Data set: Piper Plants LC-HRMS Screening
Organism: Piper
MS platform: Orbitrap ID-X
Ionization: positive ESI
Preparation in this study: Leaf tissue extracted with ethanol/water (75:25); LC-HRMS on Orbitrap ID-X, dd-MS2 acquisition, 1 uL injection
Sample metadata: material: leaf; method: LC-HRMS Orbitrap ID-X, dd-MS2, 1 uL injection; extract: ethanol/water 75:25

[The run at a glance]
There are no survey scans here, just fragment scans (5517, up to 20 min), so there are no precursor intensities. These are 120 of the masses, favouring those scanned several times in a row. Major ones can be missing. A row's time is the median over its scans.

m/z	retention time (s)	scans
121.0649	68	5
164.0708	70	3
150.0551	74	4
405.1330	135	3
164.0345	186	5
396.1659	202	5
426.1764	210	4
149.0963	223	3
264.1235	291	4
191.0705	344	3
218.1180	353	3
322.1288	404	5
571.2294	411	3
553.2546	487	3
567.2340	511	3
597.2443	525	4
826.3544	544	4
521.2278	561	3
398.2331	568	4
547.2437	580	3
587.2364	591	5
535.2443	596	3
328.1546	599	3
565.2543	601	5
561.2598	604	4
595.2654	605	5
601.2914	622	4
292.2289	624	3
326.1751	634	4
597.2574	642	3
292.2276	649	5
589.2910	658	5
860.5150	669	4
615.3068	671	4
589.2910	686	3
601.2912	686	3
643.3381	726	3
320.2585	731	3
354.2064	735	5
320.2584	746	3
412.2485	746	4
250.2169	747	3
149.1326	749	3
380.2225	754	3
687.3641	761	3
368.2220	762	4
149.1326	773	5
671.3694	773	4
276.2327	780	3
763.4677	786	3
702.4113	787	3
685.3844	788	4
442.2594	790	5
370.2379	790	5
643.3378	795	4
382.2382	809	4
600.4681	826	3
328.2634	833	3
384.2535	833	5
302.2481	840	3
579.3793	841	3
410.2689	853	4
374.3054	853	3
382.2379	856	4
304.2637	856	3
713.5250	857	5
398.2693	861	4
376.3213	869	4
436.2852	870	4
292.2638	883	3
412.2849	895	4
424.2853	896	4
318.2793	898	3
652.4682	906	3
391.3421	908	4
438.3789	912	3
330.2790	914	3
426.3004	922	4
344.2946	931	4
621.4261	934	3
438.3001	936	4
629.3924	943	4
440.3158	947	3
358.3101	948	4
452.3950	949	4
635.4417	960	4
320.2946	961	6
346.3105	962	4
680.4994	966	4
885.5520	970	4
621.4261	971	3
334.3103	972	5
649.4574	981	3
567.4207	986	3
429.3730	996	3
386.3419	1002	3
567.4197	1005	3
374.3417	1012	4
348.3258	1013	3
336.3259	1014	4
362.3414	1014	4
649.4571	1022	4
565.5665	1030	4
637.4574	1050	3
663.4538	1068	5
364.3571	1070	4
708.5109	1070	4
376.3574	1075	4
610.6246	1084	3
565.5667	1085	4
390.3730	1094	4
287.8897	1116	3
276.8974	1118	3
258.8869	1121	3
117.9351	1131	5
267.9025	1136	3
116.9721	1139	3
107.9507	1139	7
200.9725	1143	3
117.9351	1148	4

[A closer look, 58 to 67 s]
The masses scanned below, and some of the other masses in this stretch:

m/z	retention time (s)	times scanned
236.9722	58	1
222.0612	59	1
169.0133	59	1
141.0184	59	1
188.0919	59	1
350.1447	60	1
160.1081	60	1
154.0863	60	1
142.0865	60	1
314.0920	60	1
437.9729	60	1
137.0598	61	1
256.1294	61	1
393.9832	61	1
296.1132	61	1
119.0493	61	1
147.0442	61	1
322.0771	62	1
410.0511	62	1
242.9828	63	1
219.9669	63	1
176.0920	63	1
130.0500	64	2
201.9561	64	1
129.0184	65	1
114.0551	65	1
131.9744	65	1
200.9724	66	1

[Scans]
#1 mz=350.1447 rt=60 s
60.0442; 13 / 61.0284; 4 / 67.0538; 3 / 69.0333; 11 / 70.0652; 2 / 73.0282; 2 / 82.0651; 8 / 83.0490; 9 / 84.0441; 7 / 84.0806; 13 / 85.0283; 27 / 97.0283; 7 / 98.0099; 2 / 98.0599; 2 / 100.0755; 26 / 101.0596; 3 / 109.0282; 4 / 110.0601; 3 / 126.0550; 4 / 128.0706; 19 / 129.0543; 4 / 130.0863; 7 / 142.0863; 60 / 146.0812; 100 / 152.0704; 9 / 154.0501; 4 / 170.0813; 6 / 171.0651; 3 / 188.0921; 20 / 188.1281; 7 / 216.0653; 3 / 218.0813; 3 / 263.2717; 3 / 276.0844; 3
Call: The ion is C14H24NO9+.
Fragment ions: 188.1281 C9H18NO3+ (loss of C5H6O6); 188.0921 C8H14NO4+ (loss of C6H10O5); 170.0813 C8H12NO3+ (loss of C6H12O6); 154.0501 C7H8NO3+ (loss of C7H16O6); 152.0704 C8H10NO2+ (loss of C6H14O7); 146.0812 C6H12NO3+; 142.0863 C7H12NO2+; 130.0863 C6H12NO2+; 128.0706 C6H10NO2+; 100.0755 C5H10NO+; 97.0283 C5H5O2+; 85.0283 C4H5O2+; 84.0806 C5H10N+; 84.0441 C4H6NO+; 83.0490 C5H7O+; 82.0651 C5H8N+; 69.0333 C4H5O+; 61.0284 C2H5O2+; 60.0442 C2H6NO+

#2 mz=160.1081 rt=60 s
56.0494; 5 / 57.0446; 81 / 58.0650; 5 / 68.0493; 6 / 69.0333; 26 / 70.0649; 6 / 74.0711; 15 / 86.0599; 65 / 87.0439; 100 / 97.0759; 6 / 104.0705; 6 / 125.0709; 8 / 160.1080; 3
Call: C6H14N3O2+; most likely C6H13N3O2 as [M+H]+. No structure assigned.
Fragment ions: 160.1080 C6H14N3O2+ precursor; 125.0709 C6H9N2O+ (loss of H2O + NH3); 104.0705 C4H10NO2+ (loss of C2H4N2); 97.0759 C5H9N2+ (loss of CH5NO2); 87.0439 C4H7O2+ (loss of C2H7N3); 86.0599 C4H8NO+ (loss of C2H6N2O); 70.0649 C4H8N+ (loss of C2H6N2O2); 69.0333 C4H5O+ (loss of C2H9N3O); 68.0493 C4H6N+ (loss of C2H8N2O2); 58.0650 C3H8N+ (loss of C3H6N2O2); 57.0446 C2H5N2+ (loss of C4H9NO2); 56.0494 C3H6N+ (loss of C3H8N2O2)
Ranked candidates for C6H13N3O2 [M+H]+: 0.28 4-[(N'-methylcarbamimidoyl)amino]butanoic acid, CN=C(N)NCCCC(=O)O; 0.72 something else

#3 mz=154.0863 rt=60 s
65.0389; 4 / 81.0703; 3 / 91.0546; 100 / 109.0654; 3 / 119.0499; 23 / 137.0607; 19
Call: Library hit: Dopamine; C8H11NO2; [M+H]+; NCCc1ccc(O)c(O)c1.
Fragment ions: 119.0499 C8H7O+ (loss of H2O + NH3); 109.0654 C7H9O+ (loss of CH3NO); 91.0546 C7H7+ benzyl/tropylium; 81.0703 C6H9+ (loss of C2H3NO2); 65.0389 C5H5+ (loss of C3H7NO2)

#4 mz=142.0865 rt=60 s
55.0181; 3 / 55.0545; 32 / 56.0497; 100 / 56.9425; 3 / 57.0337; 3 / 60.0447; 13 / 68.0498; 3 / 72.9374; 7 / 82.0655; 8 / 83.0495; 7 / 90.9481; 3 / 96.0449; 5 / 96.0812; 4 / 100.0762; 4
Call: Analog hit: Pipecolic acid | O=C(O)C1CCCCN1 | [M+H]+ | delta +12.0000 | +C. Ion C7H12NO2+, neutral C7H11NO2. The link is tentative.
Fragment ions: 96.0812 C6H10N+ (loss of CH2O2); 82.0655 C5H8N+ (loss of C2H4O2); 68.0498 C4H6N+ (loss of C3H6O2); 56.0497 C3H6N+ (loss of C4H6O2); 55.0545 C4H7+ (loss of C3H5NO2)

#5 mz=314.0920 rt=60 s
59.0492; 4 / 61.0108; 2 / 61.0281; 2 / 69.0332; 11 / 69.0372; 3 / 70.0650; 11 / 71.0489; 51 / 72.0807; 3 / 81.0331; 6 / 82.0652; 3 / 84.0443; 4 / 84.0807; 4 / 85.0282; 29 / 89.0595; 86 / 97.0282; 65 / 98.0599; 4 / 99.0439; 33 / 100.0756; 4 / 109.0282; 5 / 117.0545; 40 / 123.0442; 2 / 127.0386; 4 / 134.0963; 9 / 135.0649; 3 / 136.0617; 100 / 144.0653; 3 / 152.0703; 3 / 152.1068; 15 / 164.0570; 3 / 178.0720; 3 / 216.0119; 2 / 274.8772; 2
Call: Tentatively 5'-Deoxy-5'-(methylsulfinyl)adenosine, C[S+]([O-])CC1OC(n2cnc3c(N)ncnc32)C(O)C1O or a related isomer (C11H15N5O4S, [M+H]+).
Fragment ions: 152.1068 C9H14NO+ (loss of C2H2N4O3S); 136.0617 C5H6N5+ (loss of C6H10O4S); 134.0963 C9H12N+ (loss of C2H4N4O4S); 127.0386 C6H7O3+ (loss of C5H9N5OS); 117.0545 C5H9O3+ (loss of C6H7N5OS); 109.0282 C6H5O2+; 99.0439 C5H7O2+; 98.0599 C5H8NO+; 97.0282 C5H5O2+; 89.0595 C4H9O2+; 85.0282 C4H5O2+; 81.0331 C5H5O+; 71.0489 C4H7O+; 70.0650 C4H8N+; 69.0332 C4H5O+
Ranked candidates for C11H15N5O4S [M+H]+: 0.18 5'-Deoxy-5'-(methylsulfinyl)adenosine, C[S+]([O-])CC1OC(n2cnc3c(N)ncnc32)C(O)C1O; 0.82 something else

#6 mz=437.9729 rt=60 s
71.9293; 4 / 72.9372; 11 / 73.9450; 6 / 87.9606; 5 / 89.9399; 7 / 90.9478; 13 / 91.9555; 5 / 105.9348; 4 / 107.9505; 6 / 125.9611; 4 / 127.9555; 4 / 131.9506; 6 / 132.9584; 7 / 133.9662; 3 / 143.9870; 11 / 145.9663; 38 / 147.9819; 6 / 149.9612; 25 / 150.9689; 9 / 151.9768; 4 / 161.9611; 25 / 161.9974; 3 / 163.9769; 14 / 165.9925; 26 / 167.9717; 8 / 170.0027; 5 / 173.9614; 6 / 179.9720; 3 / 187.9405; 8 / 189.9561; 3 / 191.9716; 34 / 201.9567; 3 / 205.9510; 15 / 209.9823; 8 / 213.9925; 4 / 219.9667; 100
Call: Reads as inorganic or metal-containing ion.

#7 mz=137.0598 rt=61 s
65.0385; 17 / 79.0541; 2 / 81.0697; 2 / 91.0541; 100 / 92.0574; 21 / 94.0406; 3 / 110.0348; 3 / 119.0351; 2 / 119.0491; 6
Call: Comes out with scan 3, and together they fit one molecule, C8H11NO2, as [M+H]+ there and [M+H-NH3]+ here. The ion is then C8H9O2+.
Fragment ions: 119.0491 C8H7O+ (loss of H2O); 91.0541 C7H7+ (loss of CH2O2); 65.0385 C5H5+ (loss of C3H4O2)

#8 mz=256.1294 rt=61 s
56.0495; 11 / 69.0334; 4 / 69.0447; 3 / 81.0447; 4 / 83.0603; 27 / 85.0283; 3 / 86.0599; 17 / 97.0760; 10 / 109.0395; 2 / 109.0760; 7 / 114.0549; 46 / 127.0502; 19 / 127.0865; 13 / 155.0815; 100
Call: The ion is C11H18N3O4+. Likely class: Carboxylic acids and derivatives.
Fragment ions: 155.0815 C7H11N2O2+ (loss of C4H7NO2); 127.0865 C6H11N2O+ (loss of C5H7NO3); 127.0502 C5H7N2O2+ (loss of C6H11NO2); 114.0549 C5H8NO2+ (loss of C6H10N2O2); 109.0760 C6H9N2+ (loss of C5H9NO4); 97.0760 C5H9N2+ (loss of C6H9NO4); 86.0599 C4H8NO+ (loss of C7H10N2O3); 83.0603 C4H7N2+ (loss of C7H11NO4); 81.0447 C4H5N2+ (loss of C7H13NO4); 69.0334 C4H5O+ (loss of C7H13N3O3); 56.0495 C3H6N+

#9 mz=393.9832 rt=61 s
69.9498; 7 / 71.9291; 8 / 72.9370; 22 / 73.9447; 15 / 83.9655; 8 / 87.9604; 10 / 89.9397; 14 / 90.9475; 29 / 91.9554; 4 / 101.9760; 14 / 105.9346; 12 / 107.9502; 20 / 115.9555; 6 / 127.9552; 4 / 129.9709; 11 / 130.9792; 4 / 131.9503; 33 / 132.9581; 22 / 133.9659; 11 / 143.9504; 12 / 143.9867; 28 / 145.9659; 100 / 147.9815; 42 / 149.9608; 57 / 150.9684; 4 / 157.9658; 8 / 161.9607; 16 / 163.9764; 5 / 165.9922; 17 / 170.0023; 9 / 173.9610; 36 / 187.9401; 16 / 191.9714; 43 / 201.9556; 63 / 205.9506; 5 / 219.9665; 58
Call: Reads as inorganic or metal-containing ion.

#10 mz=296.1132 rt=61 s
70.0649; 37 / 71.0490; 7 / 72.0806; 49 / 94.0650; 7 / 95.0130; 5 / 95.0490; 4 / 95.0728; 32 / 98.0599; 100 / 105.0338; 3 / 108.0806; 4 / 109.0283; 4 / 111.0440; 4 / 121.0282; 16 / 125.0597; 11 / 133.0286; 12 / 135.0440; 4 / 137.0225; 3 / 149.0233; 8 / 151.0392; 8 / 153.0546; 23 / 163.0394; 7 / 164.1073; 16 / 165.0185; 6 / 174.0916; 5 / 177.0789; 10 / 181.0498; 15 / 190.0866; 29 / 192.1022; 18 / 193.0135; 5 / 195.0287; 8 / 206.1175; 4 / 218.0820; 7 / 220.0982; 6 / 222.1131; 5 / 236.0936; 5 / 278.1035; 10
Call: C14H18NO6+; most likely C14H17NO6 as [M+H]+. No structure assigned.
Fragment ions: 222.1131 C12H16NO3+ (loss of C2H2O3); 218.0820 C12H12NO3+ (loss of C2H6O3); 195.0287 C9H7O5+ (loss of C5H11NO); 193.0135 C9H5O5+ (loss of C5H13NO); 192.1022 C11H14NO2+ (loss of C3H4O4); 190.0866 C11H12NO2+ (loss of C3H6O4); 181.0498 C9H9O4+ (loss of C5H9NO2); 174.0916 C11H12NO+ (loss of C3H6O5); 165.0185 C8H5O4+ (loss of C6H13NO2); 164.1073 C10H14NO+ (loss of C4H4O5); 163.0394 C9H7O3+ (loss of C5H11NO3); 153.0546 C8H9O3+ (loss of C6H9NO3); 151.0392 C8H7O3+ (loss of C6H11NO3); 149.0233 C8H5O3+ (loss of C6H13NO3); 135.0440 C8H7O2+ (loss of C6H11NO4); 133.0286 C8H5O2+ (loss of C6H13NO4); 125.0597 C7H9O2+ (loss of C7H9NO4); 121.0282 C7H5O2+ (loss of C7H13NO4); 111.0440 C6H7O2+ (loss of C8H11NO4); 109.0283 C6H5O2+ (loss of C8H13NO4); 108.0806 C7H10N+ (loss of C7H8O6); 98.0599 C5H8NO+ (loss of C9H10O5); 95.0130 C5H3O2+; 94.0650 C6H8N+; 72.0806 C4H10N+; 71.0490 C4H7O+; 70.0649 C4H8N+

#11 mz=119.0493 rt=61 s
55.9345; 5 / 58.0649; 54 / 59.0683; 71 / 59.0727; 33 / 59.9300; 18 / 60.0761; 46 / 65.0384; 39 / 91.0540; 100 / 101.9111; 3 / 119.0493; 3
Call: The ion is C8H7O+. May be an in-source fragment. Much of the strong signal is not assigned to this ion.

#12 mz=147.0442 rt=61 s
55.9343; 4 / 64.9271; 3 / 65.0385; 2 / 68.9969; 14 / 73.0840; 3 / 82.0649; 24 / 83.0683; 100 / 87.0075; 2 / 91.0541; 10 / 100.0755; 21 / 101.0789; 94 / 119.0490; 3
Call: Best ion formula, uncertain: C9H7O2+. Much of the strong signal is not assigned to this ion.

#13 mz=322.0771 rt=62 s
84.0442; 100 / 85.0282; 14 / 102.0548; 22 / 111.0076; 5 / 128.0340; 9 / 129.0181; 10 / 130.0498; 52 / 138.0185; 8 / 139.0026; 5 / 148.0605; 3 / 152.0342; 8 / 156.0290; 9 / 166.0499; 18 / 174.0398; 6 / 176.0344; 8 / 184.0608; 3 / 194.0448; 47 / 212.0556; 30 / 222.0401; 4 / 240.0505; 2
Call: The ion is C11H16NO10+. Likely class: Carboxylic acids and derivatives.
Fragment ions: 212.0556 C9H10NO5+ (loss of C2H6O5); 194.0448 C9H8NO4+; 176.0344 C9H6NO3+; 174.0398 C6H8NO5+ (loss of C5H8O5); 166.0499 C8H8NO3+ (loss of C3H8O7); 156.0290 C6H6NO4+ (loss of C5H10O6); 152.0342 C7H6NO3+ (loss of C4H10O7); 138.0185 C6H4NO3+ (loss of C5H12O7); 130.0498 C5H8NO3+ (loss of C6H8O7); 129.0181 C5H5O4+ (loss of C6H11NO6); 128.0340 C5H6NO3+ (loss of C6H10O7); 111.0076 C5H3O3+; 102.0548 C4H8NO2+; 85.0282 C4H5O2+; 84.0442 C4H6NO+

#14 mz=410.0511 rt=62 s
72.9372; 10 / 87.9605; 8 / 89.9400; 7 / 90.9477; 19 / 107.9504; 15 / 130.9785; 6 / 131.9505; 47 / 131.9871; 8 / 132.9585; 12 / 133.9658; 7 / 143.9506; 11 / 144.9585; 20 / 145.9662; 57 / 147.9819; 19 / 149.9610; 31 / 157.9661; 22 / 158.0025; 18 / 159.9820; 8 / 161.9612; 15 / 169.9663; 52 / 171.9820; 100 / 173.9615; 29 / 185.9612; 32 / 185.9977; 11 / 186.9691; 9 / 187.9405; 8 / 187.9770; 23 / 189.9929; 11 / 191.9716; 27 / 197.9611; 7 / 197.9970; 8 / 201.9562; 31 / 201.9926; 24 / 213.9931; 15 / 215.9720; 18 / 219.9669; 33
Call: Reads as inorganic or metal-containing ion.

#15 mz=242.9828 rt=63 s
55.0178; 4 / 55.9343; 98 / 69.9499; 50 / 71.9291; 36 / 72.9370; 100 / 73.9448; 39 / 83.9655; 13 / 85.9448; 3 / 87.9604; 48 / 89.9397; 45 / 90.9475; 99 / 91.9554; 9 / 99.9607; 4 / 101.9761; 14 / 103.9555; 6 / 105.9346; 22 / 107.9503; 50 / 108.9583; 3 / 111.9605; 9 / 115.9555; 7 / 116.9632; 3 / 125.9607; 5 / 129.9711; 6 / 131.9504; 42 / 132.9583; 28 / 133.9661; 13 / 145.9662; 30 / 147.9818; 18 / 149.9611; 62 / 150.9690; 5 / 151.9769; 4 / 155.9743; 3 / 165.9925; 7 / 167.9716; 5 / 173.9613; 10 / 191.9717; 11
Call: Reads as inorganic or metal-containing ion.

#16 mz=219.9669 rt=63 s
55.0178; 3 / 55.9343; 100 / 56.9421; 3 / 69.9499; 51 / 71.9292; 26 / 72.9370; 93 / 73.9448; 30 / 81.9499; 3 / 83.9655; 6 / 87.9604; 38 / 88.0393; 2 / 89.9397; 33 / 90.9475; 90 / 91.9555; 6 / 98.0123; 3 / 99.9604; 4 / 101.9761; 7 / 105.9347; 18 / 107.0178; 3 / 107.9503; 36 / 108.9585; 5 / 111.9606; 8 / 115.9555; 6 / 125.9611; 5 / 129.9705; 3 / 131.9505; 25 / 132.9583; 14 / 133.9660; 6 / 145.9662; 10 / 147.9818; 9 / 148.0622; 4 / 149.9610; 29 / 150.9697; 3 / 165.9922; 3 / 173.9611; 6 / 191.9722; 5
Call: Reads as inorganic or metal-containing ion.

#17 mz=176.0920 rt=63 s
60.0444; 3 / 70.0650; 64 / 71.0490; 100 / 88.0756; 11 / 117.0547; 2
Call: The ion is C7H14NO4+.
Fragment ions: 88.0756 C4H10NO+ (loss of C3H4O3); 71.0490 C4H7O+ (loss of C3H7NO3); 70.0650 C4H8N+ (loss of C3H6O4)

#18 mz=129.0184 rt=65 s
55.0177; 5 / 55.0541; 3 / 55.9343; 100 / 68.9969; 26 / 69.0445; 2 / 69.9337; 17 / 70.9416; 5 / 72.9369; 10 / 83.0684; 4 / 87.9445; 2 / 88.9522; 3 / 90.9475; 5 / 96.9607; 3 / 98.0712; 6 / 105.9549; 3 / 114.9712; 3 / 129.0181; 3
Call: Best ion formula, uncertain: C5H5O4+. Much of the strong signal is not assigned to this ion.

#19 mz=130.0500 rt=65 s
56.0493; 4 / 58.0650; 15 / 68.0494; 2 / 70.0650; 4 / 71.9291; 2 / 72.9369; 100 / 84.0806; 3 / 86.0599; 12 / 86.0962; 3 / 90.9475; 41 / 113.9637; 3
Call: C5H8NO3+; most likely C5H7NO3 as [M+H]+. No structure assigned. Much of the strong signal is not assigned to this ion.

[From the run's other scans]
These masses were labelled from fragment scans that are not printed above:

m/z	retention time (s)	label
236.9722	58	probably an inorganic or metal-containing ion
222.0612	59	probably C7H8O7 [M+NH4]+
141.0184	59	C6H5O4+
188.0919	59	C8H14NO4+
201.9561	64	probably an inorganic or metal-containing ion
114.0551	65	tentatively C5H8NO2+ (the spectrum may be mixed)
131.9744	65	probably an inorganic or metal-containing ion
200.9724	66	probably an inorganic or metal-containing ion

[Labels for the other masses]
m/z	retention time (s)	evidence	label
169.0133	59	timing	probably [M+H-2H2O]+ of the molecule that gives 222.0612 (C7H8O7)
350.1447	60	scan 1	C14H24NO9+
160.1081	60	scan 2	probably C6H13N3O2 [M+H]+
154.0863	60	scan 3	putatively Dopamine, C8H11NO2 [M+H]+
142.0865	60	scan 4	probably C7H11NO2 [M+H]+
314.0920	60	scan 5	tentatively 5'-Deoxy-5'-(methylsulfinyl)adenosine or an isomer, C11H15N5O4S [M+H]+
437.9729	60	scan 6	probably an inorganic or metal-containing ion
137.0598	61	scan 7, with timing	probably [M+H-NH3]+ of the molecule that gives 154.0863 (putatively Dopamine)
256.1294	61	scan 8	C11H18N3O4+
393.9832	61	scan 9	probably an inorganic or metal-containing ion
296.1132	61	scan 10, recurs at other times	probably C14H17NO6 [M+H]+ (perhaps background, or a peak's tail)
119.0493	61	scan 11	probably C8H7O+ (the spectrum may be mixed)
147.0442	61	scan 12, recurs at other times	tentatively C9H7O2+ (the spectrum may be mixed) (perhaps background, or a peak's tail)
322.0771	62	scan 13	C11H16NO10+
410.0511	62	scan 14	probably an inorganic or metal-containing ion
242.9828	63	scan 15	probably an inorganic or metal-containing ion
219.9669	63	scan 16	probably an inorganic or metal-containing ion
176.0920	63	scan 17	C7H14NO4+
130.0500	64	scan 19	probably C5H7NO3 [M+H]+ (the spectrum may be mixed)
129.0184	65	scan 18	tentatively C5H5O4+ (the spectrum may be mixed)

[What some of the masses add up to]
- At 59 s, 2 masses probably come from one molecule, C7H8O7: 222.0612 [M+NH4]+ and 169.0133 [M+H-2H2O]+.
- At 60 s, 2 masses probably come from one molecule, putatively Dopamine (C8H11NO2): 154.0863 [M+H]+ and 137.0598 [M+H-NH3]+.